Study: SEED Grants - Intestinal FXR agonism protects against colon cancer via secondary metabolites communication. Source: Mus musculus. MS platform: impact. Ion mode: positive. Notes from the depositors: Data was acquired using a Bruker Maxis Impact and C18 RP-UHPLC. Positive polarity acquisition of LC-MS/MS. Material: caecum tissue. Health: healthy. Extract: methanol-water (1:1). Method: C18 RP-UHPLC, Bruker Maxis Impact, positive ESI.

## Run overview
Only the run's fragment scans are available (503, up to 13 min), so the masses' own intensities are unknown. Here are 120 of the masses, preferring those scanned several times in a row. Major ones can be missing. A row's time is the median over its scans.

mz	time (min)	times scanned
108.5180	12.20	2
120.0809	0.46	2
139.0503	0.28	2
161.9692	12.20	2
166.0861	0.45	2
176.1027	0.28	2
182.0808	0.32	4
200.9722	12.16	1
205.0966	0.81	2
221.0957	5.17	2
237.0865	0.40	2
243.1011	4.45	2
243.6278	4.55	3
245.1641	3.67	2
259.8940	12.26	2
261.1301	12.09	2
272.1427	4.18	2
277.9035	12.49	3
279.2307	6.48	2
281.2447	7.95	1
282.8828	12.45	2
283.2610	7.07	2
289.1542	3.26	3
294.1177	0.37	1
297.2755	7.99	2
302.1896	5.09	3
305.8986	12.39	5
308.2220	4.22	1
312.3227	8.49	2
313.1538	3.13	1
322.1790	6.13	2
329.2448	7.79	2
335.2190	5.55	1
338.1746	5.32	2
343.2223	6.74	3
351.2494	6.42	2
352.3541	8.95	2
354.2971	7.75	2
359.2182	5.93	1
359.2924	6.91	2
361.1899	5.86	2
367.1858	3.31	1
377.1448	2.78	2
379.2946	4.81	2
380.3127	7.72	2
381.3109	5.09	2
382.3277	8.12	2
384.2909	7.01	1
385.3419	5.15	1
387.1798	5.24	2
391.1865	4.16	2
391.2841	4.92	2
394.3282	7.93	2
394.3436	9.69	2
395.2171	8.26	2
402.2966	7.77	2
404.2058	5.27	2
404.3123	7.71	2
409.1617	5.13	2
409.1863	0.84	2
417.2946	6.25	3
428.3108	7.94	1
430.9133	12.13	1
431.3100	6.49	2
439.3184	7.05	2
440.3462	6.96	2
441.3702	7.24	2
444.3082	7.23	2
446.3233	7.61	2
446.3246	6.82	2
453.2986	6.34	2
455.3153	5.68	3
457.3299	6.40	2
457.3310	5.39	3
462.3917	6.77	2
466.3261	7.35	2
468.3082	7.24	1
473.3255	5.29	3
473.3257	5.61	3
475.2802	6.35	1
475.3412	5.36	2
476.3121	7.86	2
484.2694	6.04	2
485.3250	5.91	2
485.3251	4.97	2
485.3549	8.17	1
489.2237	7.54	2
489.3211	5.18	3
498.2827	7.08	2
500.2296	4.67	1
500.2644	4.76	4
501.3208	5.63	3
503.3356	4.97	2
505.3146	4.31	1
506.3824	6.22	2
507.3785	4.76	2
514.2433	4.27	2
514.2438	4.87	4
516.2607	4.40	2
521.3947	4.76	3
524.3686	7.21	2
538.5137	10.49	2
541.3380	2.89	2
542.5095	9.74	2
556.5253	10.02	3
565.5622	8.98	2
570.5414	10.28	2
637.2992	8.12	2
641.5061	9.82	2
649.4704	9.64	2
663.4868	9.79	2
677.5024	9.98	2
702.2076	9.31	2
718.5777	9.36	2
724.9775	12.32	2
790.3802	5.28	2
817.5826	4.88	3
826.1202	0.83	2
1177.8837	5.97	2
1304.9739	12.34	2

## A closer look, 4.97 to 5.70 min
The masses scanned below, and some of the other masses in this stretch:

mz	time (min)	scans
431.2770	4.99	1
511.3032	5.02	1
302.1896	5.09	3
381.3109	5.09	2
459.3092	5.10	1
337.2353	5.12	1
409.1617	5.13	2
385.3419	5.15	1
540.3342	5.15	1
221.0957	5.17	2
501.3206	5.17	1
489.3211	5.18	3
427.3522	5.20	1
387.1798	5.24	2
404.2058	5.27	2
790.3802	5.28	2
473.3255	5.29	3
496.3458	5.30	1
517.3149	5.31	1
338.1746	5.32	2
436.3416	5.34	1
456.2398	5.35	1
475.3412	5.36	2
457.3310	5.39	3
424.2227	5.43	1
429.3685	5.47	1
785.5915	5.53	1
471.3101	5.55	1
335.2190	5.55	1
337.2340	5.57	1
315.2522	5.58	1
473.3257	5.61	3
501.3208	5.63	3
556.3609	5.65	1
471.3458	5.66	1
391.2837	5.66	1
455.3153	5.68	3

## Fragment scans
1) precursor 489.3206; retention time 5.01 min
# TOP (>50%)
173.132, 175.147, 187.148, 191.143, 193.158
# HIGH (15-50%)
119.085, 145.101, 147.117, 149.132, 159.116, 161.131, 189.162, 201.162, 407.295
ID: Likely formula C29H44O6 ([M+H]+, ion C29H45O6+).
Possible structures for C29H44O6 [M+H]+ (probability):
- CC1(C)CCC2(C(=O)O)CCC3=C(CCC4C3(C)CCC3C4(C)CC(O)C(O)C3(C)C(=O)O)C2C1: 0.16
- not listed: 0.84
Peaks:
- 119.085 = C9H11+
- 145.101 = C11H13+
- 147.117 = C11H15+
- 149.132 = C11H17+
- 159.116 = C12H15+
- 161.131 = C12H17+
- 173.132 = C13H17+
- 175.147 = C13H19+
- 187.148 = C14H19+
- 189.162 = C14H21+
- 191.143 = C13H19O+
- 193.158 = C13H21O+
- 201.162 = C15H21+
- 407.295 = C28H39O2+

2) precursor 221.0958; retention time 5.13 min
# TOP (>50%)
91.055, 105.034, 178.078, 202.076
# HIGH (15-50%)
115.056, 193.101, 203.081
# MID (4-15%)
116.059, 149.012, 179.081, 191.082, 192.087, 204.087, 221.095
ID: Likely formula C16H12O ([M+H]+, ion C16H13O+).
Possible structures for C16H12O [M+H]+ (probability):
- 2,5-diphenylfuran, c1ccc(-c2ccc(-c3ccccc3)o2)cc1: 0.16
- 3-benzylidene-1H-inden-2-one, O=C1Cc2ccccc2C1=Cc1ccccc1: 0.09
- 1,2-dihydrocyclobuta[l]phenanthren-1-ol, OC1Cc2c1c1ccccc1c1ccccc21: 0.04
- 2,3-diphenylcyclobut-2-en-1-one, O=C1CC(c2ccccc2)=C1c1ccccc1: 0.03
- not listed: 0.68
Peaks:
- 91.055 = C7H7+
- 105.034 = C7H5O+
- 115.056 = C9H7+
- 193.101 = C15H13+
- 221.095 = C16H13O+ precursor

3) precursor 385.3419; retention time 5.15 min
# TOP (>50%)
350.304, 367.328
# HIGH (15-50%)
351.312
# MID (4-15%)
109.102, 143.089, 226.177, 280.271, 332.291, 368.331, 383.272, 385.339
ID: Ion formula C22H45N2O3+; adduct and structure open.
Peaks:
- 109.102 = C8H13+
- 332.291 = C22H38NO+
- 350.304 = C22H40NO2+
- 367.328 = C22H43N2O2+
- 385.339 = C22H45N2O3+ precursor

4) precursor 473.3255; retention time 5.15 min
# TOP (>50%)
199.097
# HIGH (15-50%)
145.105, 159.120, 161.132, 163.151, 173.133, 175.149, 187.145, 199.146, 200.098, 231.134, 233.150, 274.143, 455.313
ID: Best ion formula, uncertain: C29H45O5+.
Peaks:
- 161.132 = C12H17+
- 173.133 = C13H17+
- 175.149 = C13H19+
- 199.097 = C10H15O4+
- 199.146 = C15H19+
- 233.150 = C15H21O2+
- 455.313 = C29H43O4+

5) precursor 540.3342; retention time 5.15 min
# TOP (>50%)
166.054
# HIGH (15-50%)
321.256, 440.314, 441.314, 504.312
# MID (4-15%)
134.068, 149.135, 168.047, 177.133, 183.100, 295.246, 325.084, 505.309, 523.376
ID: Ion formula C29H50NO6S+; adduct and structure open. This scan alone may not settle the call.
Peaks:
- 166.054 = C5H12NO3S+
- 168.047 = C8H10NOS+
- 183.100 = C10H15O3+
- 295.246 = C19H35S+
- 504.312 = C29H46NO4S+

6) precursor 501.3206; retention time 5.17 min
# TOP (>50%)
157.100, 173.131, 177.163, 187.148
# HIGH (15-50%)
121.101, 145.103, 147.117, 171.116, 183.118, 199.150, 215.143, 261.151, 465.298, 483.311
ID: Ion formula C30H45O6+; adduct and structure open.
Peaks:
- 121.101 = C9H13+
- 145.103 = C11H13+
- 147.117 = C11H15+
- 157.100 = C12H13+
- 171.116 = C13H15+
- 173.131 = C13H17+
- 177.163 = C13H21+
- 183.118 = C14H15+
- 187.148 = C14H19+
- 199.150 = C15H19+
- 215.143 = C15H19O+
- 261.151 = C16H21O3+
- 465.298 = C30H41O4+
- 483.311 = C30H43O5+

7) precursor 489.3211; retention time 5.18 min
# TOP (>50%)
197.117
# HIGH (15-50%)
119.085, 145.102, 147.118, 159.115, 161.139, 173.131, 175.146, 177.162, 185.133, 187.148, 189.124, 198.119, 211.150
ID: Best ion formula, uncertain: C29H45O6+. This scan alone may not settle the call.
Peaks:
- 119.085 = C9H11+
- 145.102 = C11H13+
- 147.118 = C11H15+
- 159.115 = C12H15+
- 173.131 = C13H17+
- 175.146 = C13H19+
- 177.162 = C13H21+
- 185.133 = C14H17+
- 187.148 = C14H19+
- 197.117 = C11H17O3+

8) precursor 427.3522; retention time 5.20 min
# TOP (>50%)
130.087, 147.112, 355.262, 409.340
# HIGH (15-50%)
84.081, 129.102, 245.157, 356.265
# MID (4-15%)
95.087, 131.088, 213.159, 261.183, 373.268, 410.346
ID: Best ion formula, uncertain: C24H47N2O4+.
Peaks:
- 84.081 = C5H10N+
- 95.087 = C7H11+
- 129.102 = C6H13N2O+
- 130.087 = C6H12NO2+
- 147.112 = C6H15N2O2+
- 213.159 = C11H21N2O2+
- 409.340 = C24H45N2O3+

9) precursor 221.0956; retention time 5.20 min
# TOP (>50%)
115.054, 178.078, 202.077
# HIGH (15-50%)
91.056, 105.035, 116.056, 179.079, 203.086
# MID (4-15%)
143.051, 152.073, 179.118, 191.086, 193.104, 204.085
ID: Likely formula C16H12O ([M+H]+, ion C16H13O+).
Possible structures for C16H12O [M+H]+ (probability):
- 2,5-diphenylfuran, c1ccc(-c2ccc(-c3ccccc3)o2)cc1: 0.16
- 3-benzylidene-1H-inden-2-one, O=C1Cc2ccccc2C1=Cc1ccccc1: 0.09
- 1,2-dihydrocyclobuta[l]phenanthren-1-ol, OC1Cc2c1c1ccccc1c1ccccc21: 0.04
- 2,3-diphenylcyclobut-2-en-1-one, O=C1CC(c2ccccc2)=C1c1ccccc1: 0.03
- not listed: 0.68
Peaks:
- 105.035 = C7H5O+
- 115.054 = C9H7+
- 191.086 = C15H11+
- 203.086 = C16H11+

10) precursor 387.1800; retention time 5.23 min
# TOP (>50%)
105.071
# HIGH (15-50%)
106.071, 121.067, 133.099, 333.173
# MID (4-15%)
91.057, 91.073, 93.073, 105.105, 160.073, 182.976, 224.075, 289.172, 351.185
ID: [M+H]+ of C22H26O6; a weak lead is Cc1ccc(C2OC3COC(c4ccc(C)cc4)OC3C(C(O)CO)O2)cc1 or something close to it.
Possible structures for C22H26O6 [M+H]+ (probability):
- Cc1ccc(C2OC3COC(c4ccc(C)cc4)OC3C(C(O)CO)O2)cc1: 0.40
- Cc1cccc(C2OC3COC(c4cccc(C)c4)OC3C(C(O)CO)O2)c1: 0.11
- Cc1ccc(C2OC3COC(c4ccccc4C)OC3C(C(O)CO)O2)cc1: 0.09
- Cc1ccccc1C1OC2COC(c3ccccc3C)OC2C(C(O)CO)O1: 0.03
- not listed: 0.37
Peaks:
- 105.071 = C8H9+
- 133.099 = C10H13+

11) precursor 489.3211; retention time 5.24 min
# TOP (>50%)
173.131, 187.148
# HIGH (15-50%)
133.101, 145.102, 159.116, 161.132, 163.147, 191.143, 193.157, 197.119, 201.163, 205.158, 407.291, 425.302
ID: Likely formula C29H44O6 ([M+H]+, ion C29H45O6+).
Possible structures for C29H44O6 [M+H]+ (probability):
- CC1(C)CCC2(C(=O)O)CCC3=C(CCC4C3(C)CCC3C4(C)CC(O)C(O)C3(C)C(=O)O)C2C1: 0.14
- not listed: 0.86
Peaks:
- 133.101 = C10H13+
- 145.102 = C11H13+
- 159.116 = C12H15+
- 161.132 = C12H17+
- 163.147 = C12H19+
- 173.131 = C13H17+
- 187.148 = C14H19+
- 191.143 = C13H19O+
- 193.157 = C13H21O+
- 201.163 = C15H21+
- 205.158 = C14H21O+
- 407.291 = C28H39O2+
- 425.302 = C28H41O3+

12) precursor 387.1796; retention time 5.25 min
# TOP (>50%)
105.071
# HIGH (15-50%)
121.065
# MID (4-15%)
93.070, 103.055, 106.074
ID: Tentatively Cc1ccc(C2OC3COC(c4ccc(C)cc4)OC3C(C(O)CO)O2)cc1 (C22H26O6, [M+H]+).
Possible structures for C22H26O6 [M+H]+ (probability):
- Cc1ccc(C2OC3COC(c4ccc(C)cc4)OC3C(C(O)CO)O2)cc1: 0.51
- Cc1ccc(C2OCC(C3OC(c4ccc(C)cc4)OC3C(O)CO)O2)cc1: 0.05
- Cc1ccc(C2OCC(C(O)C(O)C3COC(c4ccc(C)cc4)O3)O2)cc1: 0.04
- not listed: 0.40
Peaks:
- 93.070 = C7H9+
- 103.055 = C8H7+
- 105.071 = C8H9+
- 121.065 = C8H9O+

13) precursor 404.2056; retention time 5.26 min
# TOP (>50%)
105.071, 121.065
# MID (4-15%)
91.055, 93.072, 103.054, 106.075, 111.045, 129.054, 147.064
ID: Appears at about the same time as scan 10, and the two masses fit one molecule, C22H26O6, as [M+H]+ there and [M+NH4]+ here. The ion is then C22H30NO6+.
Possible structures for C22H26O6 [M+NH4]+ (probability):
- Cc1ccc(C2OC3COC(c4ccc(C)cc4)OC3C(C(O)CO)O2)cc1: 0.47
- Cc1ccc(C2OCC(C(O)C(O)C3COC(c4ccc(C)cc4)O3)O2)cc1: 0.09
- Cc1ccccc1C1OC2COC(c3ccccc3C)OC2C(C(O)CO)O1: 0.04
- Cc1ccc(C2OCC(C3OC(c4ccc(C)cc4)OC3C(O)CO)O2)cc1: 0.03
- not listed: 0.37
Peaks:
- 91.055 = C7H7+
- 103.054 = C8H7+
- 105.071 = C8H9+
- 111.045 = C6H7O2+
- 121.065 = C8H9O+
- 129.054 = C6H9O3+
- 147.064 = C6H11O4+

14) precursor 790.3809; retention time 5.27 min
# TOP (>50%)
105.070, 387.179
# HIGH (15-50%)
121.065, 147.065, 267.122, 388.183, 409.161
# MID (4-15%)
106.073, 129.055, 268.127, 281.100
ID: Appears at about the same time as scan 10, and the two masses fit one molecule, C22H26O6, as [M+H]+ there and [2M+NH4]+ here. The ion is then C44H56NO12+.
Peaks:
- 105.070 = C8H9+
- 121.065 = C8H9O+
- 129.055 = C6H9O3+
- 147.065 = C6H11O4+
- 267.122 = C14H19O5+
- 281.100 = C14H17O6+
- 387.179 = C22H27O6+

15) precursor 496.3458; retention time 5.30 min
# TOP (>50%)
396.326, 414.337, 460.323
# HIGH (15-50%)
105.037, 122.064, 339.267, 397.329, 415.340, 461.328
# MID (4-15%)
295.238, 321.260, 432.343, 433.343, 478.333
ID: Likely formula C28H49NO4S ([M+H]+, ion C28H50NO4S+). Class: Steroids and steroid derivatives.
Peaks:
- 105.037 = C4H9OS+
- 122.064 = C4H12NOS+
- 321.260 = C21H37S+
- 432.343 = C27H46NO3+
- 460.323 = C28H46NO2S+
- 478.333 = C28H48NO3S+

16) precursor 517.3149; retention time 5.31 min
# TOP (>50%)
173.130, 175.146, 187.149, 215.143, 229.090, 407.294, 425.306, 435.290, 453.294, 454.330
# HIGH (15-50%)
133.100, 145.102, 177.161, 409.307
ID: Likely formula C30H44O7 ([M+H]+, ion C30H45O7+).
Peaks:
- 133.100 = C10H13+
- 145.102 = C11H13+
- 173.130 = C13H17+
- 175.146 = C13H19+
- 187.149 = C14H19+
- 215.143 = C15H19O+
- 407.294 = C28H39O2+
- 409.307 = C28H41O2+
- 425.306 = C28H41O3+
- 435.290 = C29H39O3+
- 453.294 = C29H41O4+

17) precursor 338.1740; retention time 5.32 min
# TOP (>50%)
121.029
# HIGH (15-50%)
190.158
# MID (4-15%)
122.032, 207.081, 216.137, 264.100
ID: Tentative formulas, best first: C21H24NO3+ 0.87. The first would be C21H23NO3 as [M+H]+. Under C21H24NO3+: fragment formulas: 264.100 C17H14NO2+, 216.137 C14H18NO+, 207.081 C15H11O+, 190.158 C13H20N+, 121.029 C7H5O2+. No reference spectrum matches.

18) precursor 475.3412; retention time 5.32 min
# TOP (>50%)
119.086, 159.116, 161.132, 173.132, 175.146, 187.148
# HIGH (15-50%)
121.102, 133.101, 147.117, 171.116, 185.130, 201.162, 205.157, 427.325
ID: Likely formula C29H46O5 ([M+H]+, ion C29H47O5+).
Peaks:
- 119.086 = C9H11+
- 121.102 = C9H13+
- 133.101 = C10H13+
- 147.117 = C11H15+
- 159.116 = C12H15+
- 161.132 = C12H17+
- 171.116 = C13H15+
- 173.132 = C13H17+
- 175.146 = C13H19+
- 185.130 = C14H17+
- 187.148 = C14H19+
- 201.162 = C15H21+
- 205.157 = C14H21O+

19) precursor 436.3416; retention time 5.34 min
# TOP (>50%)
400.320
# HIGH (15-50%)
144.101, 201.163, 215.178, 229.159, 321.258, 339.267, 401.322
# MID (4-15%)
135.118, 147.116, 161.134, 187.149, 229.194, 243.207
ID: Likely formula C26H45NO4 ([M+H]+, ion C26H46NO4+). Class: Steroids and steroid derivatives.
Possible structures for C26H45NO4 [M+H]+ (probability):
- CC(CCC(=O)OCCN)C1CCC2C3CCC4CC(O)CCC4(C)C3CC(O)C12C (in silico): 0.21
- not listed: 0.79
Peaks:
- 135.118 = C10H15+
- 144.101 = C7H14NO2+
- 147.116 = C11H15+
- 187.149 = C14H19+
- 201.163 = C15H21+
- 215.178 = C16H23+
- 229.159 = C16H21O+
- 229.194 = C17H25+
- 321.258 = C24H33+
- 339.267 = C24H35O+
- 400.320 = C26H42NO2+

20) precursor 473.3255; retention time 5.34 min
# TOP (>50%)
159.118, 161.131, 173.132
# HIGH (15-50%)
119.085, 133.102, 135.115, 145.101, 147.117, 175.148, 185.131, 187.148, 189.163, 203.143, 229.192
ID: Ion formula C29H45O5+; adduct and structure open.
Peaks:
- 119.085 = C9H11+
- 133.102 = C10H13+
- 135.115 = C10H15+
- 145.101 = C11H13+
- 147.117 = C11H15+
- 159.118 = C12H15+
- 161.131 = C12H17+
- 173.132 = C13H17+
- 175.148 = C13H19+
- 185.131 = C14H17+
- 187.148 = C14H19+
- 189.163 = C14H21+
- 203.143 = C14H19O+
- 229.192 = C17H25+

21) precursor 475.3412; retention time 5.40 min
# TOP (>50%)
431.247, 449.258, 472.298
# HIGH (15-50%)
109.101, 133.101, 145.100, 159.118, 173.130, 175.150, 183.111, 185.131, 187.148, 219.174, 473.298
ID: Ion formula C29H47O5+; adduct and structure open. This scan alone may not settle the call. Much of the strong signal is not assigned to this ion.

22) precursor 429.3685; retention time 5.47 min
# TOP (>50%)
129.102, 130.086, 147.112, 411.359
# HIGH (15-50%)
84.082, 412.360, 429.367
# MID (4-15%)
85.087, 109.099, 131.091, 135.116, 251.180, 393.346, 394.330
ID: Likely formula C24H48N2O4 ([M+H]+, ion C24H49N2O4+). Class: Carboxylic acids and derivatives.
Possible structures for C24H48N2O4 [M+H]+ (probability):
- 6-amino-2-(12-hydroxyoctadecanoylamino)hexanoic acid, CCCCCCC(O)CCCCCCCCCCC(=O)NC(CCCCN)C(=O)O: 0.18
- CCCCCCCCCCCCCCCC(O)CC(=O)NC(CCCCN)C(=O)O (in silico): 0.16
- not listed: 0.66
Peaks:
- 84.082 = C5H10N+
- 109.099 = C8H13+
- 129.102 = C6H13N2O+
- 130.086 = C6H12NO2+
- 135.116 = C10H15+
- 147.112 = C6H15N2O2+
- 393.346 = C24H45N2O2+
- 394.330 = C24H44NO3+
- 411.359 = C24H47N2O3+
- 429.367 = C24H49N2O4+ precursor

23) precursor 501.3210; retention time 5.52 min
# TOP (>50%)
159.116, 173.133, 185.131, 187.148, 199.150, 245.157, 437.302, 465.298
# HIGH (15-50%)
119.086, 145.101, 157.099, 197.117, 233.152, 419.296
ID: Ion formula C30H45O6+; adduct and structure open.
Peaks:
- 119.086 = C9H11+
- 145.101 = C11H13+
- 159.116 = C12H15+
- 173.133 = C13H17+
- 185.131 = C14H17+
- 187.148 = C14H19+
- 197.117 = C11H17O3+
- 233.152 = C15H21O2+
- 419.296 = C29H39O2+
- 437.302 = C29H41O3+
- 465.298 = C30H41O4+

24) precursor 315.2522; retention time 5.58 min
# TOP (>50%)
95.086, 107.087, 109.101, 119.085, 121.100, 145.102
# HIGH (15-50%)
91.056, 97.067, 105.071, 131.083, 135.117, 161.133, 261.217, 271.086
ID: Likely formula C18H34O4 ([M+H]+, ion C18H35O4+).
Possible structures for C18H34O4 [M+H]+ (probability):
- 18-hydroxy-(9,10)-epoxy-octadecanoate, O=C(O)CCCCCCCC1OC1CCCCCCCCO: 0.11
- not listed: 0.89
Peaks:
- 95.086 = C7H11+
- 105.071 = C8H9+
- 109.101 = C8H13+
- 119.085 = C9H11+
- 121.100 = C9H13+
- 135.117 = C10H15+
- 145.102 = C11H13+
- 161.133 = C12H17+

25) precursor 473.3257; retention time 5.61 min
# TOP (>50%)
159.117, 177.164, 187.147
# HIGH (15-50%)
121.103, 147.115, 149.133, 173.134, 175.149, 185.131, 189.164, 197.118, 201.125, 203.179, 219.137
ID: Likely formula C29H44O5 ([M+H]+, ion C29H45O5+).
Peaks:
- 147.115 = C11H15+
- 149.133 = C11H17+
- 159.117 = C12H15+
- 173.134 = C13H17+
- 175.149 = C13H19+
- 177.164 = C13H21+
- 185.131 = C14H17+
- 187.147 = C14H19+
- 189.164 = C14H21+
- 197.118 = C11H17O3+
- 201.125 = C14H17O+
- 203.179 = C15H23+
- 219.137 = C14H19O2+

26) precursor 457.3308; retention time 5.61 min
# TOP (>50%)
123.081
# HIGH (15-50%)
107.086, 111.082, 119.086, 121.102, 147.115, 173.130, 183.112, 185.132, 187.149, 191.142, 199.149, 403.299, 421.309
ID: This mass peaks at the same time as that of scan 18, and together they fit one molecule, C29H46O5, as [M+H]+ there and [M+H-H2O]+ here. That would make the ion C29H45O4+.
Peaks:
- 107.086 = C8H11+
- 111.082 = C7H11O+
- 119.086 = C9H11+
- 121.102 = C9H13+
- 123.081 = C8H11O+
- 147.115 = C11H15+
- 173.130 = C13H17+
- 185.132 = C14H17+
- 187.149 = C14H19+
- 191.142 = C13H19O+
- 199.149 = C15H19+
- 403.299 = C29H39O+
- 421.309 = C29H41O2+

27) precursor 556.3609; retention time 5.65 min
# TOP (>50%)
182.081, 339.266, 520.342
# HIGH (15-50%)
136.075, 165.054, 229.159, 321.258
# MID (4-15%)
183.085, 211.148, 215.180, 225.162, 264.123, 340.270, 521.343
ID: Putatively Tyr-DCA (C33H49NO6, [M+H]+): CC(CCC(=O)NC(Cc1ccc(O)cc1)C(=O)O)C1CCC2C3CCC4CC(O)CCC4(C)C3CC(O)C12C Could also be Tyr-HDCA (CC(CCC(=O)NC(Cc1ccc(O)cc1)C(=O)O)C1CCC2C3CC(O)C4CC(O)CCC4(C)C3CCC12C).
Peaks:
- 136.075 = C8H10NO+
- 165.054 = C9H9O3+
- 182.081 = C9H12NO3+
- 211.148 = C16H19+
- 215.180 = C16H23+
- 225.162 = C17H21+
- 229.159 = C16H21O+
- 264.123 = C14H18NO4+
- 321.258 = C24H33+
- 339.266 = C24H35O+
- 520.342 = C33H46NO4+

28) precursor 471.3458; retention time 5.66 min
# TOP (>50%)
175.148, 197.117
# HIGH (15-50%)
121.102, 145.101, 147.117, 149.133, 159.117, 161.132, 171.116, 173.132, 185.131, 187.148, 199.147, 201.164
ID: Likely formula C30H46O4 ([M+H]+, ion C30H47O4+). Class: Prenol lipids.
Peaks:
- 121.102 = C9H13+
- 145.101 = C11H13+
- 147.117 = C11H15+
- 149.133 = C11H17+
- 159.117 = C12H15+
- 161.132 = C12H17+
- 171.116 = C13H15+
- 173.132 = C13H17+
- 175.148 = C13H19+
- 185.131 = C14H17+
- 187.148 = C14H19+
- 197.117 = C11H17O3+
- 199.147 = C15H19+
- 201.164 = C15H21+

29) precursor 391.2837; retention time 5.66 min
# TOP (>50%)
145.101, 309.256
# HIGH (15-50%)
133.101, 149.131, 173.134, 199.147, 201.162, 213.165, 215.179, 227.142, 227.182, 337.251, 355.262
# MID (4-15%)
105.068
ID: [M+H]+ of C24H38O4. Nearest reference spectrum 12-Ketolithocholic acid, CC(CCC(=O)O)C1CCC2C3CCC4CC(O)CCC4(C)C3CC(=O)C12C; the fit is partial, so an isomer is as likely. Belongs to Lipids and lipid-like molecules > Steroids and steroid derivatives.
Peaks:
- 105.068 = C8H9+
- 133.101 = C10H13+
- 145.101 = C11H13+
- 149.131 = C11H17+
- 173.134 = C13H17+
- 199.147 = C15H19+
- 201.162 = C15H21+
- 213.165 = C16H21+
- 215.179 = C16H23+
- 309.256 = C23H33+
- 337.251 = C24H33O+
- 355.262 = C24H35O2+

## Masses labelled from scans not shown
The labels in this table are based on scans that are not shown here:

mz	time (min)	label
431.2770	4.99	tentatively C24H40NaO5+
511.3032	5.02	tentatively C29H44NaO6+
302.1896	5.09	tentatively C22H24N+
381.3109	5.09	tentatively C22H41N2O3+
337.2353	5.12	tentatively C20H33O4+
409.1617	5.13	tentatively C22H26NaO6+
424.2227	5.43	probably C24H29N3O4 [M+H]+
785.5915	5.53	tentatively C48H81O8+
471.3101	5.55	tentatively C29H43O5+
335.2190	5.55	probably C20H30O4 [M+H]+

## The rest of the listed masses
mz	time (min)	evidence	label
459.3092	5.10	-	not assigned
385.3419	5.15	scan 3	C22H45N2O3+
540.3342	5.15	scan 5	probably C29H50NO6S+
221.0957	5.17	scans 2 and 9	probably C16H12O [M+H]+
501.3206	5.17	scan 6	C30H45O6+
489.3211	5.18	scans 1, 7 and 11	probably C29H44O6 [M+H]+
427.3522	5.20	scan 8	tentatively C24H47N2O4+
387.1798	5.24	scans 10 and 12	tentatively Cc1ccc(C2OC3COC(c4ccc(C)cc4)OC3C(C(O)CO)O2)cc1 or an isomer, C22H26O6 [M+H]+
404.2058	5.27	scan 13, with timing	probably [M+NH4]+ of the molecule that gives 387.1798 (C22H26O6)
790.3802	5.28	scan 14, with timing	probably [2M+NH4]+ of the molecule that gives 387.1798 (C22H26O6)
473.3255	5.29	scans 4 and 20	tentatively C29H45O5+
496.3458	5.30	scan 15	probably C28H49NO4S [M+H]+
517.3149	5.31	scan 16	probably C30H44O7 [M+H]+
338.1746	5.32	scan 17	not assigned
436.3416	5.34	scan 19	probably C26H45NO4 [M+H]+
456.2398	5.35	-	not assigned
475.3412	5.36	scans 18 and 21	probably C29H46O5 [M+H]+
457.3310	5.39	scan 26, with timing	probably [M+H-H2O]+ of the molecule that gives 475.3412 (C29H46O5)
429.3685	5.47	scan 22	probably C24H48N2O4 [M+H]+
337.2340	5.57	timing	probably [M+Na]+ of the molecule that gives 315.2522 (C18H34O4)
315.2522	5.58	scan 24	probably C18H34O4 [M+H]+
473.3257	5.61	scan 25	probably C29H44O5 [M+H]+
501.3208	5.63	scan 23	C30H45O6+
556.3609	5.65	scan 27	putatively Tyr-DCA or an isomer, C33H49NO6 [M+H]+
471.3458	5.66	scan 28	probably C30H46O4 [M+H]+
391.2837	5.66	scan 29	tentatively 12-Ketolithocholic acid or an isomer, C24H38O4 [M+H]+
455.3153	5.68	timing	probably [M+H-H2O]+ of the molecule that gives 473.3257 (C29H44O5)

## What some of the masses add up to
- At 5.24 min, 3 masses probably come from one molecule, tentatively Cc1ccc(C2OC3COC(c4ccc(C)cc4)OC3C(C(O)CO)O2)cc1 or an isomer (C22H26O6): 387.1798 [M+H]+, 404.2058 [M+NH4]+ and 790.3802 [2M+NH4]+.
- At 5.36 min, 2 masses probably come from one molecule, C29H46O5: 475.3412 [M+H]+ and 457.3310 [M+H-H2O]+.
- At 5.58 min, 2 masses probably come from one molecule, C18H34O4: 315.2522 [M+H]+ and 337.2340 [M+Na]+.
- At 5.61 min, 2 masses probably come from one molecule, C29H44O5: 473.3257 [M+H]+ and 455.3153 [M+H-H2O]+.